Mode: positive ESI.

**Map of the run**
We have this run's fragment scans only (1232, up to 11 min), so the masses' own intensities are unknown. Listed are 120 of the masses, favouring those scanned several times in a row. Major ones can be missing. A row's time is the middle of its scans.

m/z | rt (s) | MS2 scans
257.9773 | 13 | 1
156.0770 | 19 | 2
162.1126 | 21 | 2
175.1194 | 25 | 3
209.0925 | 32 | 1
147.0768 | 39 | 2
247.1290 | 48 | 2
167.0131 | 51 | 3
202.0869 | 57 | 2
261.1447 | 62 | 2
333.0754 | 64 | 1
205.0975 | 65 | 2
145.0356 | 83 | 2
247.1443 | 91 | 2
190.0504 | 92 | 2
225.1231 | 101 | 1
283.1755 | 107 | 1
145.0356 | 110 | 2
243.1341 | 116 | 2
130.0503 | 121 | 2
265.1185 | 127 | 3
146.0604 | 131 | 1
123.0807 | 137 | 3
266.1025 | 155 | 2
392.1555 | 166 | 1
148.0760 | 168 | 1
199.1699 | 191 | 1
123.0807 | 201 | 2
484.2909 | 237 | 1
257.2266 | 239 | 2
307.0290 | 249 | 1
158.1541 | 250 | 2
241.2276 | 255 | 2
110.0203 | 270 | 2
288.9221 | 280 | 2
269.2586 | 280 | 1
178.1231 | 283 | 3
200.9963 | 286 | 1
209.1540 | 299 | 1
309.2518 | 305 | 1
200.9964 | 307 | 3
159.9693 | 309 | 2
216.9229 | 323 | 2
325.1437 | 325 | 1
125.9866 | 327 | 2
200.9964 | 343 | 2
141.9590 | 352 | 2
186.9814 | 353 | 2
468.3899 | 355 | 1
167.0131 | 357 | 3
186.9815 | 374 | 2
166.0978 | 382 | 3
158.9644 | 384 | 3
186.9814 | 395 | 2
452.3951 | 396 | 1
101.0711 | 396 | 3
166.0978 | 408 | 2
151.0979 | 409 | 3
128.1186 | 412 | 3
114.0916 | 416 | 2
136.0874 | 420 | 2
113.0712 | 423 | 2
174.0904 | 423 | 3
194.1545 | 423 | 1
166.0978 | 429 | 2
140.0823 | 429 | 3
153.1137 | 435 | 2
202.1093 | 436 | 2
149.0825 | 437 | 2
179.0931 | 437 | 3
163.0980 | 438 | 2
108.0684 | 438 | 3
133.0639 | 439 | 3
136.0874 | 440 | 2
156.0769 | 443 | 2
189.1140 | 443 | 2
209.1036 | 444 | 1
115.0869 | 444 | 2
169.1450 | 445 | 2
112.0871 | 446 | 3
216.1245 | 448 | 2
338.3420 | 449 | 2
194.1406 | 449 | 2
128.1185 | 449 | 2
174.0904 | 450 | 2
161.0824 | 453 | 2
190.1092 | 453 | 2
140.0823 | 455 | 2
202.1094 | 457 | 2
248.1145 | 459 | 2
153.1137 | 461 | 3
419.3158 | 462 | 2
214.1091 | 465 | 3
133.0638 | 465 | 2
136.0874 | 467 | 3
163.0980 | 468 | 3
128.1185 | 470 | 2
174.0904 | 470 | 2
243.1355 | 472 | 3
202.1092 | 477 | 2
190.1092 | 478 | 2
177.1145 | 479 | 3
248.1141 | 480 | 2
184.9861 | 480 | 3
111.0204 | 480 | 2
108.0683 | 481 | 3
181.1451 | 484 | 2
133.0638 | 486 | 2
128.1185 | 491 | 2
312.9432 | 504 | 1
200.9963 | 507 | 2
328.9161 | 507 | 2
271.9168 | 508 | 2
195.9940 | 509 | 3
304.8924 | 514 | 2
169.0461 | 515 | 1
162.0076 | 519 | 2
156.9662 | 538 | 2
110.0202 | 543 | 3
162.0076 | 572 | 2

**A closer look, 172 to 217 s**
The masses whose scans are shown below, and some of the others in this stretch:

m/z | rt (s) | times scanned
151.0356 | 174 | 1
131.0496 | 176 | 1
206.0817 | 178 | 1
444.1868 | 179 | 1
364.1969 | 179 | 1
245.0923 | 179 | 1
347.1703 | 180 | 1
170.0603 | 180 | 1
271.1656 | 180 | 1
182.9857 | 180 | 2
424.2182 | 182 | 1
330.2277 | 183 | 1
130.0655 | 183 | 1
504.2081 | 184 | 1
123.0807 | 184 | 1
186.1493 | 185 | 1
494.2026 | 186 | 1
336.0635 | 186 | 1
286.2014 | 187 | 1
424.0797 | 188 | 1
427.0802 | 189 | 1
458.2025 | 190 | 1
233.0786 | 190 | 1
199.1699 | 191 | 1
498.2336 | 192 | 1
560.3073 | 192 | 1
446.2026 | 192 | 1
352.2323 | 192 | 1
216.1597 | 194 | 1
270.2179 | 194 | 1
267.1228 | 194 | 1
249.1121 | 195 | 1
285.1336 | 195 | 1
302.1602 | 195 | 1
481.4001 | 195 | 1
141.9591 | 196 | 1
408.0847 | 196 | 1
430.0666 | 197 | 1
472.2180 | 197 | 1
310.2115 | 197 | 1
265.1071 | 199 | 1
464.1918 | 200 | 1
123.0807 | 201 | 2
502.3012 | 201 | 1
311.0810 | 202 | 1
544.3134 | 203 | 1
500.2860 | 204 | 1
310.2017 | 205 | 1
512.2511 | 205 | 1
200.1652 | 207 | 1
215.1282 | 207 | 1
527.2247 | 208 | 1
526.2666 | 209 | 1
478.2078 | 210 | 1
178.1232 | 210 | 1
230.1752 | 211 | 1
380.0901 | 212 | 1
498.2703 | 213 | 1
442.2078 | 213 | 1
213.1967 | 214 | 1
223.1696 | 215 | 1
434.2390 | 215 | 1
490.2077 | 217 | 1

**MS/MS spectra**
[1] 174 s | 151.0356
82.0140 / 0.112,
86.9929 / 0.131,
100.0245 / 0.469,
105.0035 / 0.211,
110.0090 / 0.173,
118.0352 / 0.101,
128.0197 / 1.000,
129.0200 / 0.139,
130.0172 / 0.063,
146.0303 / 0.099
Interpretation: Probably not a sample metabolite as such: magnesium adduct ion, MgC5H7N2O2+.

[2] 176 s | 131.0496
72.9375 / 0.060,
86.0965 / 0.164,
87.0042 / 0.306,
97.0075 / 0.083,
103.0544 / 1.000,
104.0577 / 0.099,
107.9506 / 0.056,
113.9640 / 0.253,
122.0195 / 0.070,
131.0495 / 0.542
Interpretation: Neutral losses: CO to 103.0544. Small ions: 103.0544 C8H7+. No confident formula. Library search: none.

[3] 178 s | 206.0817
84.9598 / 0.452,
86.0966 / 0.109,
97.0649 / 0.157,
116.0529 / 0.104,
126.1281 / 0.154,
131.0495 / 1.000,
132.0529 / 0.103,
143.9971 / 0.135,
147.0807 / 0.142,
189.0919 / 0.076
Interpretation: Ion formula C11H12NO3+; adduct and structure open.
Peaks:
  147.0807 = C10H11O+ loss of CHNO2
  131.0495 = C9H7O+ loss of C2H5NO2
  97.0649 = C6H9O+

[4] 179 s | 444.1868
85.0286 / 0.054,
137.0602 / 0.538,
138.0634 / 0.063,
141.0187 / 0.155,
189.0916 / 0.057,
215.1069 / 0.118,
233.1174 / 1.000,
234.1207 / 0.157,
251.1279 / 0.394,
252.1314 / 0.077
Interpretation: Ion C20H30NO10+, likely [M+NH4]+ of C20H26O10; structure open. Likely class: Organooxygen compounds.
Peaks:
  251.1279 = C14H19O4+
  233.1174 = C14H17O3+
  215.1069 = C14H15O2+
  189.0916 = C12H13O2+
  141.0187 = C6H5O4+
  137.0602 = C8H9O2+
  85.0286 = C4H5O2+
Chance of each structure for C20H26O10 [M+NH4]+:
  delta-CEHC glucuronide, Cc1cc(OC2OC(C(=O)O)C(O)C(O)C2O)cc2c1OC(C)(CCC(=O)O)CC2 0.13
  not listed 0.87

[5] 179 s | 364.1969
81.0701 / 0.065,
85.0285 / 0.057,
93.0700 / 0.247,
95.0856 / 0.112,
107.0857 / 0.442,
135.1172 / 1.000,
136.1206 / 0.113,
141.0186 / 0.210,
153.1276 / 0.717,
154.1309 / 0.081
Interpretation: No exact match. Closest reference: 2-(hydroxymethyl)-6-[4-(hydroxymethyl)-1-propan-2-ylcyclohex-3-en-1-yl]oxyoxane-3,4,5-triol, CC(C)C1(OC2OC(CO)C(O)C(O)C2O)CC=C(CO)CC1 ([M+NH4]+ 350.2173), shifted by +13.9793 (+O -H2). That gives C16H26O8 ([M+NH4]+). The link is tentative.
Peaks:
  153.1276 = C10H17O+
  141.0186 = C6H5O4+
  135.1172 = C10H15+
  107.0857 = C8H11+
  95.0856 = C7H11+
  93.0700 = C7H9+
  85.0285 = C4H5O2+
  81.0701 = C6H9+

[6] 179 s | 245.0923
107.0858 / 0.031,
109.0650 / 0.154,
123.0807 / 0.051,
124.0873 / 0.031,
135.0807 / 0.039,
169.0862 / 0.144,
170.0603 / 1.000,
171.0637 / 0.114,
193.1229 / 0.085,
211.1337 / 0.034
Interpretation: Ion C13H13N2O3+, likely [M+H]+ of C13H12N2O3; structure open. Likely class: Carboxylic acids and derivatives.
Peaks:
  170.0603 = C11H8NO+ loss of C2H5NO2
  109.0650 = C7H9O+
Chance of each structure for C13H12N2O3 [M+H]+:
  2-[3-(1H-indol-2-yl)prop-2-enoylamino]acetic acid, O=C(O)CNC(=O)C=Cc1cc2ccccc2[nH]1 0.21
  Indolyl-3-acryloylglycine, O=C(O)CNC(=O)C=Cc1c[nH]c2ccccc12 0.20
  not listed 0.59

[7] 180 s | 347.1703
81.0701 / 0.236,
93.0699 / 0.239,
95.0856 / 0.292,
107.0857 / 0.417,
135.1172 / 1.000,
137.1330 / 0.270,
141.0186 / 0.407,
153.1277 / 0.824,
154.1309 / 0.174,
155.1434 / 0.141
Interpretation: Elutes with scan 5, and together they fit one molecule, C16H26O8, as [M+NH4]+ there and [M+H]+ here. That would make the ion C16H27O8+.
Peaks:
  155.1434 = C10H19O+
  153.1277 = C10H17O+
  141.0186 = C6H5O4+
  137.1330 = C10H17+
  135.1172 = C10H15+
  107.0857 = C8H11+
  95.0856 = C7H11+
  93.0699 = C7H9+
  81.0701 = C6H9+

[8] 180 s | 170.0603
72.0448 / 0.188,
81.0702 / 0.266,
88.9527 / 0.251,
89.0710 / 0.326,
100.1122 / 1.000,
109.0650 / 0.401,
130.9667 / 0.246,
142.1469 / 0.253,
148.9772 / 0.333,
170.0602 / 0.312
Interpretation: Small ions: 89.0710 C3H9N2O+. No confident formula. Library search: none.

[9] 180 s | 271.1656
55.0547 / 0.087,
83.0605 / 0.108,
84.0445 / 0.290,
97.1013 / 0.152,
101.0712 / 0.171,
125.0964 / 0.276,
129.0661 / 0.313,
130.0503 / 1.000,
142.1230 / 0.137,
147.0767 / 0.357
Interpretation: Ion C13H23N2O4+, likely [M+H]+ of C13H22N2O4; structure open. Likely class: Carboxylic acids and derivatives.
Peaks:
  147.0767 = C5H11N2O3+
  142.1230 = C8H16NO+
  130.0503 = C5H8NO3+
  129.0661 = C5H9N2O2+
  125.0964 = C8H13O+
  101.0712 = C4H9N2O+
  97.1013 = C7H13+
  84.0445 = C4H6NO+
  83.0605 = C4H7N2+
  55.0547 = C4H7+

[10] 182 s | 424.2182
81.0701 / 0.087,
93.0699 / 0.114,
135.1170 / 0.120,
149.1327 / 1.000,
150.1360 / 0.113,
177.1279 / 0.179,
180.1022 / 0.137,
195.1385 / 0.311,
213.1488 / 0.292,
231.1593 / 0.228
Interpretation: Ion C18H34NO10+, likely [M+NH4]+ of C18H30O10; structure open.
Peaks:
  231.1593 = C12H23O4+
  213.1488 = C12H21O3+
  195.1385 = C12H19O2+
  180.1022 = C10H14NO2+
  177.1279 = C12H17O+
  149.1327 = C11H17+
  135.1170 = C10H15+
  93.0699 = C7H9+
  81.0701 = C6H9+

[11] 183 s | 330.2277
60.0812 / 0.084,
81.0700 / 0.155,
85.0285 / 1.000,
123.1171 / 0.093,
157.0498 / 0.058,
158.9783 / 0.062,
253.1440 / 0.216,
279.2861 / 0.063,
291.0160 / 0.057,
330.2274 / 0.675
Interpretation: Lipid: CAR 10:1;O (C17H31NO5, [M+H]+). Only the carbons, unsaturation and extra oxygens of the chain are known.
Peaks:
  330.2274 = C17H32NO5+ (precursor)
  253.1440 = C14H21O4+
  157.0498 = C7H9O4+
  123.1171 = C9H15+
  85.0285 = C4H5O2+
  81.0700 = C6H9+
  60.0812 = C3H10N+

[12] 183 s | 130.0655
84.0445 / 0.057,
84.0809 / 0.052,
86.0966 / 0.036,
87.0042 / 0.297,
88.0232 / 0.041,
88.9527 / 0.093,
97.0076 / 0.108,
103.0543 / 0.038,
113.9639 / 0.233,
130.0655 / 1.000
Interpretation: Best ion formula, uncertain: C9H8N+. The call may need more than this one scan.

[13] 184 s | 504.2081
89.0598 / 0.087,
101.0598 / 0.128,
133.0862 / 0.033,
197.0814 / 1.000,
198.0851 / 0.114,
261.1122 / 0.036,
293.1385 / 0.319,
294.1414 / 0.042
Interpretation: Ion C22H34NO12+, likely [M+NH4]+ of C22H30O12; structure open.
Peaks:
  293.1385 = C16H21O5+
  197.0814 = C10H13O4+
  101.0598 = C5H9O2+
  89.0598 = C4H9O2+

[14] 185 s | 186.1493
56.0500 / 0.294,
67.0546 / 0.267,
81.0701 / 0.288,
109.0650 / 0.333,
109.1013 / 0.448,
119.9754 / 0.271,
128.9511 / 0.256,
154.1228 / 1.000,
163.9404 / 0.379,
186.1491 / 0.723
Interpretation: Ion C10H20NO2+, likely [M+H]+ of C10H19NO2; structure open.
Peaks:
  186.1491 = C10H20NO2+ (precursor)
  154.1228 = C9H16NO+ loss of CH4O
  109.1013 = C8H13+ loss of C2H7NO2
  109.0650 = C7H9O+
  81.0701 = C6H9+
  67.0546 = C5H7+
  56.0500 = C3H6N+
Chance of each structure for C10H19NO2 [M+H]+:
  Atagabalin, CC1CC(CN)(CC(=O)O)CC1C 0.08
  methyl 2-[1-(aminomethyl)cyclohexyl]acetate, COC(=O)CC1(CN)CCCCC1 0.05
  not listed 0.87

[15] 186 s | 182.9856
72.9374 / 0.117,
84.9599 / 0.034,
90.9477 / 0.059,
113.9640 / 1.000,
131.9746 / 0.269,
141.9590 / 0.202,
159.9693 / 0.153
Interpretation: Likely inorganic or metal-containing ion.

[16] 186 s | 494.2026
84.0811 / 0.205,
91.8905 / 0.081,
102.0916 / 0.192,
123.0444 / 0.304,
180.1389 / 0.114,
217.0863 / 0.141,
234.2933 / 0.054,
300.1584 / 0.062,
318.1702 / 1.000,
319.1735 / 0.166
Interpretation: Ion C24H32NO10+, likely [M+H]+ of C24H31NO10; structure open.
Peaks:
  318.1702 = C18H24NO4+
  217.0863 = C13H13O3+
  180.1389 = C11H18NO+
  123.0444 = C7H7O2+
  102.0916 = C5H12NO+
  84.0811 = C5H10N+

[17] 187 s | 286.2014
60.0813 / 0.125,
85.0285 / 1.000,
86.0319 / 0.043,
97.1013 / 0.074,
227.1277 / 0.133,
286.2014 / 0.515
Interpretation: Ion formula C15H28NO4+; adduct and structure open. Likely class: Fatty Acyls.
Peaks:
  286.2014 = C15H28NO4+ (precursor)
  227.1277 = C12H19O4+ loss of C3H9N
  97.1013 = C7H13+
  85.0285 = C4H5O2+
  60.0813 = C3H10N+

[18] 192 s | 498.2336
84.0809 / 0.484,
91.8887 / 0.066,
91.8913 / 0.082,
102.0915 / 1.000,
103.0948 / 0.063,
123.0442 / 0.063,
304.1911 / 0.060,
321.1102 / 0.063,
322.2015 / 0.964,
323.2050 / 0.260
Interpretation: Ion C24H36NO10+, likely [M+H]+ of C24H35NO10; structure open.
Peaks:
  322.2015 = C18H28NO4+
  304.1911 = C18H26NO3+
  123.0442 = C7H7O2+
  102.0915 = C5H12NO+
  84.0809 = C5H10N+

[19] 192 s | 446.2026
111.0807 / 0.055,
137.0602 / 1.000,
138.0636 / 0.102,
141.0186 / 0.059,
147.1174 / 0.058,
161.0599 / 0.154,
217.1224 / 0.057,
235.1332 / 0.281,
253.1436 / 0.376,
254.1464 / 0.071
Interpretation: Ion C20H32NO10+, likely [M+NH4]+ of C20H28O10; structure open.
Peaks:
  253.1436 = C14H21O4+
  235.1332 = C14H19O3+
  217.1224 = C14H17O2+
  161.0599 = C10H9O2+
  147.1174 = C11H15+
  141.0186 = C6H5O4+
  137.0602 = C8H9O2+
  111.0807 = C7H11O+

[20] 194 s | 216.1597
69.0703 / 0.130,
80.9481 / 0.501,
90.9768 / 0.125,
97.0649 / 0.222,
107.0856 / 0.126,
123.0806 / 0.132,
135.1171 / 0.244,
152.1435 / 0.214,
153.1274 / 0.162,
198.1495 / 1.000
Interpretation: Ion formula C11H22NO3+; adduct and structure open.
Peaks:
  198.1495 = C11H20NO2+ loss of H2O
  153.1274 = C10H17O+ loss of CH5NO2
  152.1435 = C10H18N+ loss of CH2O2 + H2O
  135.1171 = C10H15+
  123.0806 = C8H11O+
  107.0856 = C8H11+
  97.0649 = C6H9O+
  69.0703 = C5H9+

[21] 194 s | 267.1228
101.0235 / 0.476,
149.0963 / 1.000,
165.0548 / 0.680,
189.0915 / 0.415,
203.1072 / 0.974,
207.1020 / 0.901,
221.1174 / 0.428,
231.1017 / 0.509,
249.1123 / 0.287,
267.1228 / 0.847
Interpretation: Best ion formula, uncertain: C14H19O5+.
Peaks:
  267.1228 = C14H19O5+ (precursor)
  249.1123 = C14H17O4+ loss of H2O
  231.1017 = C14H15O3+ loss of 2 H2O
  221.1174 = C13H17O3+ loss of CH2O2
  207.1020 = C12H15O3+ loss of C2H4O2
  203.1072 = C13H15O2+ loss of CH2O2 + H2O
  189.0915 = C12H13O2+ loss of C2H6O3
  165.0548 = C9H9O3+
  149.0963 = C10H13O+
  101.0235 = C4H5O3+

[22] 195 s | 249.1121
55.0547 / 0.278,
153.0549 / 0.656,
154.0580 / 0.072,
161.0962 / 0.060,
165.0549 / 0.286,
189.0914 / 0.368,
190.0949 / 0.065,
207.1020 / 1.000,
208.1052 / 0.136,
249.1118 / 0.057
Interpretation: Ion formula C14H17O4+; adduct and structure open.
Peaks:
  249.1118 = C14H17O4+ (precursor)
  207.1020 = C12H15O3+ loss of C2H2O
  189.0914 = C12H13O2+ loss of C2H4O2
  165.0549 = C9H9O3+ loss of C5H8O
  161.0962 = C11H13O+ loss of C3H4O3
  153.0549 = C8H9O3+ loss of C6H8O
  55.0547 = C4H7+

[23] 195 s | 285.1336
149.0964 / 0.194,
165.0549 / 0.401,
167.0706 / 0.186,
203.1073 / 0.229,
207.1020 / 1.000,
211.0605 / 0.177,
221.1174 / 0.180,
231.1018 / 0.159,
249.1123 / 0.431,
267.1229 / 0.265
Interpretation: Ion C14H21O6+, likely [M+H]+ of C14H20O6; structure open.
Peaks:
  267.1229 = C14H19O5+ loss of H2O
  249.1123 = C14H17O4+ loss of 2 H2O
  231.1018 = C14H15O3+ loss of 3 H2O
  221.1174 = C13H17O3+ loss of CH2O2 + H2O
  211.0605 = C10H11O5+ loss of C4H10O
  207.1020 = C12H15O3+ loss of C2H6O3
  203.1073 = C13H15O2+
  167.0706 = C9H11O3+
  165.0549 = C9H9O3+
  149.0964 = C10H13O+
Chance of each structure for C14H20O6 [M+H]+:
  Cc1c(CCCC(C)O)oc(CCC(=O)O)c1C(=O)O 0.21
  not listed 0.79

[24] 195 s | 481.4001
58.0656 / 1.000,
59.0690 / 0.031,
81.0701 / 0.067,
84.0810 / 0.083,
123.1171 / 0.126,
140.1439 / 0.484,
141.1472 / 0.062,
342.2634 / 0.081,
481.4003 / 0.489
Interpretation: Putatively Bis(2,2,6,6-tetramethyl-4-piperidyl)sebacate (C28H52N2O4, [M+H]+): CC1(C)CC(OC(=O)CCCCCCCCC(=O)OC2CC(C)(C)NC(C)(C)C2)CC(C)(C)N1. Class: Lipids and lipid-like molecules > Fatty Acyls.
Peaks:
  481.4003 = C28H53N2O4+ (precursor)
  342.2634 = C19H36NO4+
  140.1439 = C9H18N+
  123.1171 = C9H15+
  84.0810 = C5H10N+ tetrahydropyridinium (piperidine type)
  81.0701 = C6H9+
  58.0656 = C3H8N+

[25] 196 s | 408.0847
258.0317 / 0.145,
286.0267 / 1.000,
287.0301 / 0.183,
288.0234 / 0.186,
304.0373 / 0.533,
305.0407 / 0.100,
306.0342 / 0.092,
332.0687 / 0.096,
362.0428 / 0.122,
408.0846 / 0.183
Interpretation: [M+H]+ of C19H18ClNO7; best candidate, uncertain: CCOC(=O)c1c(COCC(=O)O)nc(C)c(C(=O)O)c1-c1ccccc1Cl. Likely class: Benzene and substituted derivatives.
Peaks:
  408.0846 = C19H19ClNO7+ (precursor)
  362.0428 = C17H13ClNO6+ loss of C2H6O
  332.0687 = C17H15ClNO4+ loss of C2H4O3
  304.0373 = C15H11ClNO4+
  286.0267 = C15H9ClNO3+
  258.0317 = C14H9ClNO2+
Chance of each structure for C19H18ClNO7 [M+H]+:
  CCOC(=O)c1c(COCC(=O)O)nc(C)c(C(=O)O)c1-c1ccccc1Cl 0.69
  CCOC(=O)c1c(C)nc(CO)c(C(=O)OCC(=O)O)c1-c1ccccc1Cl (in silico) 0.03
  not listed 0.28

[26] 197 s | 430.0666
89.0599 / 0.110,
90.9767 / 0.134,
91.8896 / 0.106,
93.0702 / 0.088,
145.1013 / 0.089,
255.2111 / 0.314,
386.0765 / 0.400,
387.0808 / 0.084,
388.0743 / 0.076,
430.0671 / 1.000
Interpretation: Comes out with scan 25, and the two masses fit one molecule, C19H18ClNO7, as [M+H]+ there and [M+Na]+ here. [M+Na]+ of C19H18ClNO7; best candidate, uncertain: CCOC(=O)c1c(COCC(=O)O)nc(C)c(C(=O)O)c1-c1ccccc1Cl. Likely class: Benzene and substituted derivatives. Another ion of the same compound would help confirm this.
Peaks:
  430.0671 = C19H18ClNNaO7+ (precursor)
  386.0765 = C18H18ClNNaO5+ loss of CO2
  145.1013 = C11H13+
  93.0702 = C7H9+
  89.0599 = C4H9O2+

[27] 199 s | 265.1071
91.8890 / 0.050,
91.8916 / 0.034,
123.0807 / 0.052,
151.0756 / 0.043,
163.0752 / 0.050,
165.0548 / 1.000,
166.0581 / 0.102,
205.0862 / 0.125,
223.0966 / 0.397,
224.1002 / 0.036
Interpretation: Ion C14H17O5+, likely [M+H]+ of C14H16O5; structure open.
Peaks:
  223.0966 = C12H15O4+ loss of C2H2O
  205.0862 = C12H13O3+ loss of C2H4O2
  165.0548 = C9H9O3+
  163.0752 = C10H11O2+
  151.0756 = C9H11O2+
  123.0807 = C8H11O+

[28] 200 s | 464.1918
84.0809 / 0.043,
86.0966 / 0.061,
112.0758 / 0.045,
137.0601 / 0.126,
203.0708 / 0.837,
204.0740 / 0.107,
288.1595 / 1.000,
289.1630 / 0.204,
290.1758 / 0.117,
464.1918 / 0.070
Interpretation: Ion C23H30NO9+, likely [M+H]+ of C23H29NO9; structure open. Likely class: Organooxygen compounds.
Peaks:
  464.1918 = C23H30NO9+ (precursor)
  290.1758 = C17H24NO3+
  288.1595 = C17H22NO3+
  203.0708 = C12H11O3+
  137.0601 = C8H9O2+
  112.0758 = C6H10NO+
  86.0966 = C5H12N+
  84.0809 = C5H10N+
Chance of each structure for C23H29NO9 [M+H]+:
  COc1cc(C=CC=CC(=O)N2CCCCC2)ccc1OC1OC(C(=O)O)C(O)C(O)C1O (in silico) 0.21
  COc1ccc(C=CC=CC(=O)N2CCCCC2)cc1OC1OC(C(=O)O)C(O)C(O)C1O (in silico) 0.03
  not listed 0.76

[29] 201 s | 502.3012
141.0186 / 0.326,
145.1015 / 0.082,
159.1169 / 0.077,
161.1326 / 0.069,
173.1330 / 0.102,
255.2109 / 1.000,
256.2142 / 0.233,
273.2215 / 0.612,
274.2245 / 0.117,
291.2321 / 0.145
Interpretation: Ion C25H44NO9+, likely [M+NH4]+ of C25H40O9; structure open. Likely class: Steroids and steroid derivatives.
Peaks:
  291.2321 = C19H31O2+
  273.2215 = C19H29O+
  255.2109 = C19H27+
  173.1330 = C13H17+
  161.1326 = C12H17+
  159.1169 = C12H15+
  145.1015 = C11H13+
  141.0186 = C6H5O4+

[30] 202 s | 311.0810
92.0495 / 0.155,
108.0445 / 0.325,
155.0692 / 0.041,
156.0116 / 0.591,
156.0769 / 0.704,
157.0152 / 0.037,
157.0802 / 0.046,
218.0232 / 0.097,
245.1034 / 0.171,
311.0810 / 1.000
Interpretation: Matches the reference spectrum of Sulfadimethoxine. Formula C12H14N4O4S, ion [M+H]+, structure N(c1cc(OC)nc(OC)n1)S(=O)(=O)c1ccc(N)cc1. The isomer Sulfadoxine (COc1ncnc(NS(=O)(=O)c2ccc(N)cc2)c1OC) fits about as well. Compound class: Benzenoids > Benzene and substituted derivatives.
Peaks:
  311.0810 = C12H15N4O4S+ (precursor)
  245.1034 = C12H13N4O2+ loss of H2O2S
  218.0232 = C6H8N3O4S+ loss of C6H7N
  156.0769 = C6H10N3O2+
  156.0116 = C6H6NO2S+
  108.0445 = C6H6NO+
  92.0495 = C6H6N+

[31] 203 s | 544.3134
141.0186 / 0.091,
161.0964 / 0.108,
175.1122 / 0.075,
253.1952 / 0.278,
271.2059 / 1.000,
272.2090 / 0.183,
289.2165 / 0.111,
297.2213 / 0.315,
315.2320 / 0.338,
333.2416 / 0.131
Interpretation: Small ions: 141.0186 C6H5O4+. No confident formula. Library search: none.

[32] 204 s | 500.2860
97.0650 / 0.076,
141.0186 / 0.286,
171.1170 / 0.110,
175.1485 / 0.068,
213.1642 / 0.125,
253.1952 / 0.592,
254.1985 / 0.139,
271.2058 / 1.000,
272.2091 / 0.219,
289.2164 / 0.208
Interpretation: [M+NH4]+ of C25H38O9; a weak lead is 11-beta-hydroxyandrosterone-3-glucuronide, CC12CC(O)C3C(CCC4CC(OC5OC(C(=O)O)C(O)C(O)C5O)CCC43C)C1CCC2=O or something close to it. Likely class: Steroids and steroid derivatives.
Peaks:
  289.2164 = C19H29O2+
  271.2058 = C19H27O+
  253.1952 = C19H25+
  213.1642 = C16H21+
  175.1485 = C13H19+
  171.1170 = C13H15+
  141.0186 = C6H5O4+
  97.0650 = C6H9O+
Chance of each structure for C25H38O9 [M+NH4]+:
  11-beta-hydroxyandrosterone-3-glucuronide, CC12CC(O)C3C(CCC4CC(OC5OC(C(=O)O)C(O)C(O)C5O)CCC43C)C1CCC2=O 0.41
  CC12CCC3C(CCC4CC(OC5OC(C(=O)O)C(O)C(O)C5O)CC(O)C43C)C1CCC2=O 0.07
  not listed 0.52

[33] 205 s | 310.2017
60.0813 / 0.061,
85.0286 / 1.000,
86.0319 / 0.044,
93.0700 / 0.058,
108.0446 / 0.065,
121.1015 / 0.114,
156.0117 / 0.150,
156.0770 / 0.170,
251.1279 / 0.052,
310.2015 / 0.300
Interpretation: acylcarnitine; CAR 10:3; C17H27NO4; [M+H]+. The chain is known only by its carbons and double bonds.
Peaks:
  310.2015 = C17H28NO4+ (precursor)
  251.1279 = C14H19O4+ loss of C3H9N
  121.1015 = C9H13+
  108.0446 = C6H6NO+
  93.0700 = C7H9+
  85.0286 = C4H5O2+
  60.0813 = C3H10N+

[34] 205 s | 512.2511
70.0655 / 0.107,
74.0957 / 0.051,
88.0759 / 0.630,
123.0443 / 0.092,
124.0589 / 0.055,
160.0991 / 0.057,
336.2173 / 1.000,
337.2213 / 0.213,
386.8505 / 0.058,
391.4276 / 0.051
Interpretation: Small ions: 123.0443 C7H7O2+, 88.0759 C4H10NO+, 70.0655 C4H8N+. No confident formula. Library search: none.

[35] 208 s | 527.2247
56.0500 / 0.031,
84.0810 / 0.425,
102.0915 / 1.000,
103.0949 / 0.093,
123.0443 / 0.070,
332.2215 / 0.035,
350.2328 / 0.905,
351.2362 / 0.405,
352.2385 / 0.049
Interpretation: Appears at about the same time as scan 32, and the two masses fit one molecule, C25H38O9, as [M+NH4]+ there and [M+2Na-H]+ here. Without that clue: Small ions: 123.0443 C7H7O2+, 102.0915 C5H12NO+, 84.0810 C5H10N+. Possible markers: 84.0810 (lysine or pipecolate immonium). No confident formula. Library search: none.

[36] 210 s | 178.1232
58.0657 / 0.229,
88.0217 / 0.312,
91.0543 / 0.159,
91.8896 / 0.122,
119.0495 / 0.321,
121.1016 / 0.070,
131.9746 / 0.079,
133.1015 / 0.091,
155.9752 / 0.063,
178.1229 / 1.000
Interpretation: Ion formula C11H16NO+; adduct and structure open.
Peaks:
  178.1229 = C11H16NO+ (precursor)
  133.1015 = C10H13+ loss of CH3NO
  121.1016 = C9H13+ loss of C2H3NO
  119.0495 = C8H7O+ loss of C3H9N
  91.0543 = C7H7+ loss of C4H9NO
  58.0657 = C3H8N+
Chance of each structure for C11H16NO [M]+:
  (2-formylphenyl)methyl-trimethylazanium, C[N+](C)(C)Cc1ccccc1C=O 0.19
  [(E)-2-(4-hydroxyphenyl)ethenyl]-trimethylazanium, C[N+](C)(C)C=Cc1ccc(O)cc1 0.09
  (3-formylphenyl)methyl-trimethylazanium, C[N+](C)(C)Cc1cccc(C=O)c1 0.05
  trimethyl(phenacyl)azanium, C[N+](C)(C)CC(=O)c1ccccc1 0.04
  not listed 0.63

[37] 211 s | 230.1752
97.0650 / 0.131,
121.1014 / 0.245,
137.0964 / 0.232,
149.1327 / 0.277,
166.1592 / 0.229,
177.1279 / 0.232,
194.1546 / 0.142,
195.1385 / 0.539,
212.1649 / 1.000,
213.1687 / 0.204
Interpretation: Ion formula C12H24NO3+; adduct and structure open.
Peaks:
  212.1649 = C12H22NO2+ loss of H2O
  195.1385 = C12H19O2+ loss of H2O + NH3
  194.1546 = C12H20NO+ loss of 2 H2O
  177.1279 = C12H17O+ loss of 2 H2O + NH3
  166.1592 = C11H20N+ loss of CH2O2 + H2O
  149.1327 = C11H17+
  137.0964 = C9H13O+
  121.1014 = C9H13+
  97.0650 = C6H9O+

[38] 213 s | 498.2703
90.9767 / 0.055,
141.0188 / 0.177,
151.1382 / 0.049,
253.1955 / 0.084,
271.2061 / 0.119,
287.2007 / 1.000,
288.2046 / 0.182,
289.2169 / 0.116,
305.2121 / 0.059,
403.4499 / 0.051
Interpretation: Ion C25H40NO9+, likely [M+NH4]+ of C25H36O9; structure open.
Peaks:
  305.2121 = C19H29O3+
  289.2169 = C19H29O2+
  287.2007 = C19H27O2+
  271.2061 = C19H27O+
  253.1955 = C19H25+
  141.0188 = C6H5O4+
Chance of each structure for C25H36O9 [M+NH4]+:
  11-Oxo-androsterone glucuronide, CC12CC(=O)C3C(CCC4CC(OC5OC(C(=O)O)C(O)C(O)C5O)CCC43C)C1CCC2=O 0.14
  not listed 0.86

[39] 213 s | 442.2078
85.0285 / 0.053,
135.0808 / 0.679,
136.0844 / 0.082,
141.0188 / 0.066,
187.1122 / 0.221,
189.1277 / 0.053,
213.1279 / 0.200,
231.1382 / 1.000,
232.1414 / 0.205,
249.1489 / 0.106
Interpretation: Ion C21H32NO9+, likely [M+NH4]+ of C21H28O9; structure open. Likely class: Organooxygen compounds.
Peaks:
  249.1489 = C15H21O3+
  231.1382 = C15H19O2+
  213.1279 = C15H17O+
  189.1277 = C13H17O+
  187.1122 = C13H15O+
  141.0188 = C6H5O4+
  135.0808 = C9H11O+
  85.0285 = C4H5O2+

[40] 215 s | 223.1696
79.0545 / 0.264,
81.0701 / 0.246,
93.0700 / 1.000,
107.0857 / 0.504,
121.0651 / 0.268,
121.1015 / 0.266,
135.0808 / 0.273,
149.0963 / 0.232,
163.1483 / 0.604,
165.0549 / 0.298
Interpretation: Ion formula C14H23O2+; adduct and structure open.
Peaks:
  163.1483 = C12H19+ loss of C2H4O2
  149.0963 = C10H13O+ loss of C4H10O
  135.0808 = C9H11O+ loss of C5H12O
  121.1015 = C9H13+
  121.0651 = C8H9O+
  107.0857 = C8H11+
  93.0700 = C7H9+
  81.0701 = C6H9+
  79.0545 = C6H7+

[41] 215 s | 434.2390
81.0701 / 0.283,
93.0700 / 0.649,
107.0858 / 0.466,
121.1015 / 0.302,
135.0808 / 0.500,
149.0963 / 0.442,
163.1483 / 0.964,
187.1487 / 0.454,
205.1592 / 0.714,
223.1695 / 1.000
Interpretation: Ion C20H36NO9+, likely [M+NH4]+ of C20H32O9; structure open.
Peaks:
  223.1695 = C14H23O2+
  205.1592 = C14H21O+
  187.1487 = C14H19+
  163.1483 = C12H19+
  149.0963 = C10H13O+
  135.0808 = C9H11O+
  121.1015 = C9H13+
  107.0858 = C8H11+
  93.0700 = C7H9+
  81.0701 = C6H9+

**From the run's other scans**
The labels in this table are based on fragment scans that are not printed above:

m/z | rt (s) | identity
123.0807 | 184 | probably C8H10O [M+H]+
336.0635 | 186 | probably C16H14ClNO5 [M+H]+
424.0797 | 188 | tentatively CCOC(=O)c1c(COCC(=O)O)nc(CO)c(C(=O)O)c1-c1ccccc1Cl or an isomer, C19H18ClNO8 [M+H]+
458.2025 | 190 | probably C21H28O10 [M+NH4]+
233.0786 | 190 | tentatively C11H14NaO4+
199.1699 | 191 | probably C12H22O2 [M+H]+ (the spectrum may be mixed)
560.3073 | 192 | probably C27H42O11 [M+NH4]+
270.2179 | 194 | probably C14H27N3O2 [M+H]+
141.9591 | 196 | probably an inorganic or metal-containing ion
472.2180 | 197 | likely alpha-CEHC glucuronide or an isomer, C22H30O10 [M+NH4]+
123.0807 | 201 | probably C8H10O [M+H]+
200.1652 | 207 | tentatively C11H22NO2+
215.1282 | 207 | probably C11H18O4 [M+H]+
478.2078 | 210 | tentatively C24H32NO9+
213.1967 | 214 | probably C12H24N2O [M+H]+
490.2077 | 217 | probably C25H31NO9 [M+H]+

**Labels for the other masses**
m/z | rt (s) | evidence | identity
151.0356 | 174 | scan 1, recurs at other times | probably a magnesium adduct ion (perhaps background, or a peak's tail)
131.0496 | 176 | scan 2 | unknown
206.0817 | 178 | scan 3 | C11H12NO3+
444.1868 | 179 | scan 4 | probably C20H26O10 [M+NH4]+
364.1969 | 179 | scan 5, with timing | probably [M+NH4]+ of the molecule that gives 347.1703 (C16H26O8)
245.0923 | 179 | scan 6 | probably C13H12N2O3 [M+H]+
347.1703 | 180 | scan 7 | probably C16H26O8 [M+H]+
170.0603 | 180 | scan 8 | unknown
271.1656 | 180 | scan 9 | probably C13H22N2O4 [M+H]+
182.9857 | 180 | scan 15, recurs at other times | probably an inorganic or metal-containing ion (perhaps background, or a peak's tail)
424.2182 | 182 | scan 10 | probably C18H30O10 [M+NH4]+
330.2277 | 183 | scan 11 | CAR 10:1;O, C17H31NO5 [M+H]+
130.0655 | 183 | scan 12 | tentatively C9H8N+
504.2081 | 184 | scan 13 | probably C22H30O12 [M+NH4]+
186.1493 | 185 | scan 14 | probably C10H19NO2 [M+H]+
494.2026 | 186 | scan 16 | probably C24H31NO10 [M+H]+
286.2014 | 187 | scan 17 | C15H28NO4+
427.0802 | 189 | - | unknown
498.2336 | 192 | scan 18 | probably C24H35NO10 [M+H]+
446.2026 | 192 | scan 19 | probably C20H28O10 [M+NH4]+
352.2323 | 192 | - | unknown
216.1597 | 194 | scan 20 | C11H22NO3+
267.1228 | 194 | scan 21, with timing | probably [M+H-H2O]+ of the molecule that gives 285.1336 (C14H20O6)
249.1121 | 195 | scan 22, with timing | probably [M+H-2H2O]+ of the molecule that gives 285.1336 (C14H20O6)
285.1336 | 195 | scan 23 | probably C14H20O6 [M+H]+
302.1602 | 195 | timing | probably [M+NH4]+ of the molecule that gives 285.1336 (C14H20O6)
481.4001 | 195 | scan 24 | putatively Bis(2,2,6,6-tetramethyl-4-piperidyl)sebacate, C28H52N2O4 [M+H]+, usually a lab contaminant
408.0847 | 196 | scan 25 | tentatively CCOC(=O)c1c(COCC(=O)O)nc(C)c(C(=O)O)c1-c1ccccc1Cl, C19H18ClNO7 [M+H]+
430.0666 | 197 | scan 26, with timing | probably [M+Na]+ of the molecule that gives 408.0847 (C19H18ClNO7)
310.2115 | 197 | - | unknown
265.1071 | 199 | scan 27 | probably C14H16O5 [M+H]+
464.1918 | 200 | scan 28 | probably C23H29NO9 [M+H]+
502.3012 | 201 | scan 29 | probably C25H40O9 [M+NH4]+
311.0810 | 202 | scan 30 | putatively Sulfadimethoxine or an isomer, C12H14N4O4S [M+H]+, often an added standard
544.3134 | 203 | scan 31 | unknown
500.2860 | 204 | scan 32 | tentatively 11-beta-hydroxyandrosterone-3-glucuronide or an isomer, C25H38O9 [M+NH4]+
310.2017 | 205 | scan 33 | CAR 10:3, C17H27NO4 [M+H]+
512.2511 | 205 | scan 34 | unknown
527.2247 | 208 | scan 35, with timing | probably [M+2Na-H]+ of the molecule that gives 500.2860 (tentatively 11-beta-hydroxyandrosterone-3-glucuronide or an isomer)
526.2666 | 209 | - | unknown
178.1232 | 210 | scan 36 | C11H16NO+
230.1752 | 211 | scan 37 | C12H24NO3+
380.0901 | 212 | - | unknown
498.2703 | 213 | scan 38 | probably C25H36O9 [M+NH4]+
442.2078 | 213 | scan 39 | probably C21H28O9 [M+NH4]+
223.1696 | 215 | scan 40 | C14H23O2+
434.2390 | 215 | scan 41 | probably C20H32O9 [M+NH4]+

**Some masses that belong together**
- At 180 s, 2 masses probably come from one molecule, C16H26O8: 347.1703 [M+H]+ and 364.1969 [M+NH4]+.
- At 195 s, 4 masses probably come from one molecule, C14H20O6: 285.1336 [M+H]+, 302.1602 [M+NH4]+, 267.1228 [M+H-H2O]+ and 249.1121 [M+H-2H2O]+.
- At 196 s, 2 masses probably come from one molecule, tentatively CCOC(=O)c1c(COCC(=O)O)nc(C)c(C(=O)O)c1-c1ccccc1Cl (C19H18ClNO7): 408.0847 [M+H]+ and 430.0666 [M+Na]+.
- At 204 s, 2 masses probably come from one molecule, tentatively 11-beta-hydroxyandrosterone-3-glucuronide or an isomer (C25H38O9): 500.2860 [M+NH4]+ and 527.2247 [M+2Na-H]+.